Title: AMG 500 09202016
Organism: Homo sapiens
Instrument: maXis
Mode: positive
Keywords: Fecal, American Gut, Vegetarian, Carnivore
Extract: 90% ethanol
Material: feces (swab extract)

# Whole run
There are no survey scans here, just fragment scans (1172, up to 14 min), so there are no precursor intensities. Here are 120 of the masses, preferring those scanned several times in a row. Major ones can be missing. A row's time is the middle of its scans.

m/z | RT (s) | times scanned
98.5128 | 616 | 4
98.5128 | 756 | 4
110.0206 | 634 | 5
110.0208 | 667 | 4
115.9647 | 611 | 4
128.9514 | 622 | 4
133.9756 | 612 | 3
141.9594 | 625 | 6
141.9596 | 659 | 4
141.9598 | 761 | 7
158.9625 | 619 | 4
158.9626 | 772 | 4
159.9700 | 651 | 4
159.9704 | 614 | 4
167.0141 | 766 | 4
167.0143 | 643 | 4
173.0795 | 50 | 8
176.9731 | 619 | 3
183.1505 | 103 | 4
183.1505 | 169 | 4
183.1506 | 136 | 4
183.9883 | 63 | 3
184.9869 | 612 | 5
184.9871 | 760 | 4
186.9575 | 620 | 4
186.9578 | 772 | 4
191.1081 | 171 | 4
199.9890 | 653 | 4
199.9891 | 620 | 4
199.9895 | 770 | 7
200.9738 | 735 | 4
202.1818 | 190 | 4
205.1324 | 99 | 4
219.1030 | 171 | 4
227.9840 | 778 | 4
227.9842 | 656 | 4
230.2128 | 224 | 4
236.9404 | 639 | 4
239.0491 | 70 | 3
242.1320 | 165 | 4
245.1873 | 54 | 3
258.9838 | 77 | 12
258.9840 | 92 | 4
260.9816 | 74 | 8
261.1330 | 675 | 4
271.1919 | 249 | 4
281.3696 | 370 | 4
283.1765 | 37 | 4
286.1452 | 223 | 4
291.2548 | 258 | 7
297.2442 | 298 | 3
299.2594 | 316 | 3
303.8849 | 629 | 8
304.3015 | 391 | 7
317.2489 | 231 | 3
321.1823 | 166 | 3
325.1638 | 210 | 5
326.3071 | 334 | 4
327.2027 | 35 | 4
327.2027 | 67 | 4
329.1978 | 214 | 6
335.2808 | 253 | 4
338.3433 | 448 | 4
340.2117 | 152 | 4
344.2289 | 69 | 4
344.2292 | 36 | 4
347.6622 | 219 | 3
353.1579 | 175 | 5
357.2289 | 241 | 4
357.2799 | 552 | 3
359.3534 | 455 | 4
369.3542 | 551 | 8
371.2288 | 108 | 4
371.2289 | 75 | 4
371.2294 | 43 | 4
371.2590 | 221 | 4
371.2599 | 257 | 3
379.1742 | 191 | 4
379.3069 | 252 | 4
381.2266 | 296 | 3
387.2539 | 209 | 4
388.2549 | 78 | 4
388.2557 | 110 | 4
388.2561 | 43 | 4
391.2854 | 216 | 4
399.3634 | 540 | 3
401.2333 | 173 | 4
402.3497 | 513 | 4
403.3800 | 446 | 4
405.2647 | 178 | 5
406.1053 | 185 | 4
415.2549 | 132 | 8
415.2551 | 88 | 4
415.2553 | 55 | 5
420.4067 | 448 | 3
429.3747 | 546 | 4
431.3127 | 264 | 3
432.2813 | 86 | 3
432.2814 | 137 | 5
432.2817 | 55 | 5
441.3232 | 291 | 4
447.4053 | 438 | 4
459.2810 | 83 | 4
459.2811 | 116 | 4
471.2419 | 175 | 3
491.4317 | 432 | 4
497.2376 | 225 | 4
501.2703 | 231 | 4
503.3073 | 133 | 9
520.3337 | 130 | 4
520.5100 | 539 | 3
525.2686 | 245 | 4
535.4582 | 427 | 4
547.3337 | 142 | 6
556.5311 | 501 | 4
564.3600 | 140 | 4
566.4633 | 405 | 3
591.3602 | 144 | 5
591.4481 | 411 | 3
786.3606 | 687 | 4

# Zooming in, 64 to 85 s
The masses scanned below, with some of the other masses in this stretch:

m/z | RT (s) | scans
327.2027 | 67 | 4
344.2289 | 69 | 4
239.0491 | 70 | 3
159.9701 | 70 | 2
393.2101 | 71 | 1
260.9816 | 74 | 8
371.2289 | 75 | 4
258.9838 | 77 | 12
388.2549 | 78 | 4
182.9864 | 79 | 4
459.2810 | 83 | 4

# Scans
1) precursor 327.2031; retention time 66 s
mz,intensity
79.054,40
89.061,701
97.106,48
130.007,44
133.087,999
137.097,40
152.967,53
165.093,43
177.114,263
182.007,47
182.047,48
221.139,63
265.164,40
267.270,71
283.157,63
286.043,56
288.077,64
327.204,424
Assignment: C14H30O8, seen as [M+H]+; assigned to heptaethylene glycol, OCCOCCOCCOCCOCCOCCOCCO. Class: Organooxygen compounds.
Ranked candidates for C14H30O8 [M+H]+:
heptaethylene glycol, OCCOCCOCCOCCOCCOCCOCCO: 1.00
not listed: 0.00
Fragment ions:
m/z 79.054 C6H7+
m/z 89.061 C4H9O2+ (*CCOCCO)
m/z 133.087 C6H13O3+ (*CCOCCOCCO)
m/z 137.097 C9H13O+
m/z 177.114 C8H17O4+ (*CCOCCOCCOCCO)
m/z 221.139 C10H21O5+ (*CCOCCOCCOCCOCCO)
m/z 265.164 C12H25O6+ (*CCOCCOCCOCCOCCOCCO)
m/z 327.204 precursor

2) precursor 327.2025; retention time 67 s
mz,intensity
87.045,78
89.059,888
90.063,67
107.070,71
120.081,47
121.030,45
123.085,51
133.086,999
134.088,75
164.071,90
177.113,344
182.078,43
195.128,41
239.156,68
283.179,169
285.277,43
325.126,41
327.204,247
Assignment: [M+H]+ of C14H30O8: heptaethylene glycol, OCCOCCOCCOCCOCCOCCOCCO, or an isomer much like it.
Ranked candidates for C14H30O8 [M+H]+:
heptaethylene glycol, OCCOCCOCCOCCOCCOCCOCCO: 0.46
not listed: 0.54
Fragment ions:
m/z 87.045 C4H7O2+
m/z 89.059 C4H9O2+
m/z 107.070 C4H11O3+
m/z 121.030 C7H5O2+
m/z 133.086 C6H13O3+
m/z 177.113 C8H17O4+
m/z 327.204 precursor

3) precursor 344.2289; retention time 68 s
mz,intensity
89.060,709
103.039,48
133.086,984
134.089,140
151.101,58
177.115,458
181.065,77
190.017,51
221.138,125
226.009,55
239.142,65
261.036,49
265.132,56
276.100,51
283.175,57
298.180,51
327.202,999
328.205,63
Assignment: Appears at about the same time as scan 1, and together they fit one molecule, C14H30O8, as [M+H]+ there and [M+NH4]+ here. The ion is then C14H34NO8+.
Fragment ions:
m/z 89.060 C4H9O2+
m/z 103.039 C4H7O3+
m/z 133.086 C6H13O3+
m/z 177.115 C11H15NO+•
m/z 283.175 C12H27O7+ (C2H7NO lost)
m/z 327.202 C14H31O8+ (NH3 lost)

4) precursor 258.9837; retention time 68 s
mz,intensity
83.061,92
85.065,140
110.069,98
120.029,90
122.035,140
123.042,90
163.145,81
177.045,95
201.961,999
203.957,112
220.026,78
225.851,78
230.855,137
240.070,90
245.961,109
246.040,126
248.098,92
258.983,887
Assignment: C7H7BrN4O2, seen as [M+H]+; assigned to 8-Bromotheophylline, Cn1c(=O)c2[nH]c(Br)nc2n(C)c1=O. Class: Imidazopyrimidines.
Ranked candidates for C7H7BrN4O2 [M+H]+:
8-Bromotheophylline, Cn1c(=O)c2[nH]c(Br)nc2n(C)c1=O: 0.98
not listed: 0.02
Fragment ions:
m/z 83.061 C4H7N2+
m/z 122.035 C5H4N3O+
m/z 201.961 C5H5BrN3O+ (C2H3NO lost)
m/z 258.983 precursor

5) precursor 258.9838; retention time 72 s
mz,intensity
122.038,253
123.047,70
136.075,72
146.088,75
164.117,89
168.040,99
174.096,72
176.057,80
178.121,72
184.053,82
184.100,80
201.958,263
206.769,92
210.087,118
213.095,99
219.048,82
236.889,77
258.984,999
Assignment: Tentative composition C7H8BrN4O2+.

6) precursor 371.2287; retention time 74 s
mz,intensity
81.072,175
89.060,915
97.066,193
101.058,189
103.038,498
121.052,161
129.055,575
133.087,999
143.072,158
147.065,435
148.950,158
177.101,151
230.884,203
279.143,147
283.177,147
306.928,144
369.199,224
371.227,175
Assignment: Tentative composition C16H35O9+. This scan alone may not settle the call.

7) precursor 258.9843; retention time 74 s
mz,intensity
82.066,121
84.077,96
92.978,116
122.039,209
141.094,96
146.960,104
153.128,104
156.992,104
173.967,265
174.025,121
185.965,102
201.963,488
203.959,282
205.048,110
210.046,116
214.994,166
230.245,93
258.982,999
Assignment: Tentative composition C7H8BrN4O2+.

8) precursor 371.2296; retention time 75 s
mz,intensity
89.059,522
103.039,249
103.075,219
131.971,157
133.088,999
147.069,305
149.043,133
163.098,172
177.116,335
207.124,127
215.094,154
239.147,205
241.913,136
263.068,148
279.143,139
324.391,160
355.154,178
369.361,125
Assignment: Tentative composition C16H35O9+. Much of the strong signal is not assigned to this ion.

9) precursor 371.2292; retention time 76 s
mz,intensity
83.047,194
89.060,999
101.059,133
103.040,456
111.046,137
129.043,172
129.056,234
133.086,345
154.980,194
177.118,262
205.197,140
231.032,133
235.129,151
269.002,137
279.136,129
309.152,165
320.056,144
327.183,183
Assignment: Tentative composition C16H35O9+. This scan alone may not settle the call. Much of the strong signal is not assigned to this ion.

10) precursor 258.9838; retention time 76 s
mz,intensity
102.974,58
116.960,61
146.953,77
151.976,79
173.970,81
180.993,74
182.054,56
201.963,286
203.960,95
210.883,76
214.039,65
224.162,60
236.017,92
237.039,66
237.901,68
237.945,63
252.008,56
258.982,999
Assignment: Tentatively 8-Bromotheophylline, Cn1c(=O)c2[nH]c(Br)nc2n(C)c1=O (C7H7BrN4O2, [M+H]+).

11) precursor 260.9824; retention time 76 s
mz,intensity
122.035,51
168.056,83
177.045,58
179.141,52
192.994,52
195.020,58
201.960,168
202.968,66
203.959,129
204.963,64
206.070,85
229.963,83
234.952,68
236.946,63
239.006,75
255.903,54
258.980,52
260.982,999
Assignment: No annotation.

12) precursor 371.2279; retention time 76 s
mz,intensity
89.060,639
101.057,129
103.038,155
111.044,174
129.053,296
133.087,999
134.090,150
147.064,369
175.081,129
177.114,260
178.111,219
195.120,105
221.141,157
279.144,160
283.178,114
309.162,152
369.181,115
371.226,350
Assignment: Ion formula C16H35O9+; adduct and structure open.
Fragment ions:
m/z 89.060 C4H9O2+
m/z 111.044 C6H7O2+
m/z 133.087 C6H13O3+
m/z 177.114 C8H17O4+
m/z 221.141 C10H21O5+
m/z 283.178 C12H27O7+ (C4H8O2 lost)
m/z 371.226 precursor

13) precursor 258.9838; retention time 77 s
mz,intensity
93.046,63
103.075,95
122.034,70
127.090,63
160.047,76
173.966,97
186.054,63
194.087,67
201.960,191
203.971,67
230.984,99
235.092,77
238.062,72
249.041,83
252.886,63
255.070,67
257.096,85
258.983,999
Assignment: Tentatively 8-Bromotheophylline, Cn1c(=O)c2[nH]c(Br)nc2n(C)c1=O (C7H7BrN4O2, [M+H]+).

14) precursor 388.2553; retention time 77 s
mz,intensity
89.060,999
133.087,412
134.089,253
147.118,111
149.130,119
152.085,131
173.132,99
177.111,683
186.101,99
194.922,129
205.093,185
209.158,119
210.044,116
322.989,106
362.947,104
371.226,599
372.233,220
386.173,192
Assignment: Tentative composition C16H38NO9+. This scan alone may not settle the call.

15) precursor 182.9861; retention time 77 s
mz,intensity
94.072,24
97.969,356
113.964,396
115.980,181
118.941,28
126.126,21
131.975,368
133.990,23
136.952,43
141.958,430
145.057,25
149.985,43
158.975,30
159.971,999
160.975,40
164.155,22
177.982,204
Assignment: Likely inorganic or metal-containing ion.

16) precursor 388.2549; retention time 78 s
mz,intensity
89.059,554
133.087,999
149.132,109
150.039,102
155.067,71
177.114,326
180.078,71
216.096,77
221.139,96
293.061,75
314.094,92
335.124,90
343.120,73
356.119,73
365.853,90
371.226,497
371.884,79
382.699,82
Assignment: Likely Octaethylene glycol, OCCOCCOCCOCCOCCOCCOCCOCCO (C16H34O9, [M+NH4]+).
Ranked candidates for C16H34O9 [M+NH4]+:
Octaethylene glycol, OCCOCCOCCOCCOCCOCCOCCOCCO: 0.82
not listed: 0.18
Fragment ions:
m/z 89.059 C4H9O2+ (*CCOCCO)
m/z 133.087 C6H13O3+ (*CCOCCOCCO)
m/z 149.132 C11H17+
m/z 177.114 C8H17O4+ (*CCOCCOCCOCCO)

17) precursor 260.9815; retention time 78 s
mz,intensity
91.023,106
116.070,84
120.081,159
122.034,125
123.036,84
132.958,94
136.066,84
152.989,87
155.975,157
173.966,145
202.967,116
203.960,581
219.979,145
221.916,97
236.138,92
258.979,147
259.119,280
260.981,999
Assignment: No confident match or formula.

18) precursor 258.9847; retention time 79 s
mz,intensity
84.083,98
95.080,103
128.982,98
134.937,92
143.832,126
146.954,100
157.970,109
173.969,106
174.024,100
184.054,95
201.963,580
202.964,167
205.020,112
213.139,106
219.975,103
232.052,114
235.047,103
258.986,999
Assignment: Tentatively 8-Bromotheophylline, Cn1c(=O)c2[nH]c(Br)nc2n(C)c1=O (C7H7BrN4O2, [M+H]+).

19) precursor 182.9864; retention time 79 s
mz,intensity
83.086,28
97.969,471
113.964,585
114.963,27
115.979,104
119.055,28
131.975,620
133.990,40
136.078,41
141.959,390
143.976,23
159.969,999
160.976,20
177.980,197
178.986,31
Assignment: Likely inorganic or metal-containing ion.

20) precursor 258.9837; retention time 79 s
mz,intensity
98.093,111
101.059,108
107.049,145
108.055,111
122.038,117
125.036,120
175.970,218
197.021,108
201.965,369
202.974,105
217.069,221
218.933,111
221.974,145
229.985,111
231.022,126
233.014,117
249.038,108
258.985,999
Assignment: Tentative composition C7H8BrN4O2+.

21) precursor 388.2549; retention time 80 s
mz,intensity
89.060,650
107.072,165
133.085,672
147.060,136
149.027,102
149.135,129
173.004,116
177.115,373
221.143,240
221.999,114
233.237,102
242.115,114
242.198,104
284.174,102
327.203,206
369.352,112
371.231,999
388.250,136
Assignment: Tentative composition C16H38NO9+.
Fragment ions:
m/z 89.060 C4H9O2+
m/z 107.072 C4H11O3+
m/z 177.115 C11H15NO+•
m/z 284.174 C11H26NO7+
m/z 327.203 C14H31O8+ (C2H7NO lost)
m/z 371.231 C16H35O9+ (NH3 lost)

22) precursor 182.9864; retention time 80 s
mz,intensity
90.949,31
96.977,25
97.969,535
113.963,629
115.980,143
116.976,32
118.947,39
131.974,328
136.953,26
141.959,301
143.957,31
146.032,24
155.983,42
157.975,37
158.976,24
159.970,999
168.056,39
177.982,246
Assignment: Likely inorganic or metal-containing ion.

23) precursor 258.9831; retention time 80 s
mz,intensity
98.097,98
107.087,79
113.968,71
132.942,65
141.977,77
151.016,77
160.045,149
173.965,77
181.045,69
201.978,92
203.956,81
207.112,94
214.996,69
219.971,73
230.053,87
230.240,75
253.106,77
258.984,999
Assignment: Tentative composition C7H8BrN4O2+.

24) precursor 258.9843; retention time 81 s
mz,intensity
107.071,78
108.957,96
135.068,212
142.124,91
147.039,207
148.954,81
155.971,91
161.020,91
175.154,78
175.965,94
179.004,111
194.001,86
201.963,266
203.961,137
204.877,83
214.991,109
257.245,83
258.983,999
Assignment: Tentative composition C7H8BrN4O2+.

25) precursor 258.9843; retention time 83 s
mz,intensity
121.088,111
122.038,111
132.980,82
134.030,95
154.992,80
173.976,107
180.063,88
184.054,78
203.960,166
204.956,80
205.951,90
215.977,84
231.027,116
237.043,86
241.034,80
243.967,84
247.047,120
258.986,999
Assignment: Tentative composition C7H8BrN4O2+.

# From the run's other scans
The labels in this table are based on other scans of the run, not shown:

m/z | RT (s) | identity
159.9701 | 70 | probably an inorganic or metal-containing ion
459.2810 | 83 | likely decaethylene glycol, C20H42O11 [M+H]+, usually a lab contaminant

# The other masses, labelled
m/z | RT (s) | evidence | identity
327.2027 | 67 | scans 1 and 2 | heptaethylene glycol, C14H30O8 [M+H]+, usually a lab contaminant
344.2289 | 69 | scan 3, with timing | probably [M+NH4]+ of the molecule that gives 327.2027 (heptaethylene glycol), usually a lab contaminant
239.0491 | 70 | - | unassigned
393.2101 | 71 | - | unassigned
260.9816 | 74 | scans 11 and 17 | unassigned
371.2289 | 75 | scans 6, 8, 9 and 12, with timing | probably [M+H]+ of the molecule that gives 388.2549 (likely Octaethylene glycol), usually a lab contaminant
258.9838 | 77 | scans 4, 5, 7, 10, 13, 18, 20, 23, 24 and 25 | 8-Bromotheophylline, C7H7BrN4O2 [M+H]+
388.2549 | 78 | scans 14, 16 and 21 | likely Octaethylene glycol, C16H34O9 [M+NH4]+, usually a lab contaminant
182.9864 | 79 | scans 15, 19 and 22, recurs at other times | probably an inorganic or metal-containing ion (perhaps background, or a peak's tail)

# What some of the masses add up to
- At 67 s, 2 masses probably come from one molecule, heptaethylene glycol (C14H30O8), usually a lab contaminant: 327.2027 [M+H]+ and 344.2289 [M+NH4]+.
- At 78 s, 2 masses probably come from one molecule, likely Octaethylene glycol (C16H34O9), usually a lab contaminant: 388.2549 [M+NH4]+ and 371.2289 [M+H]+.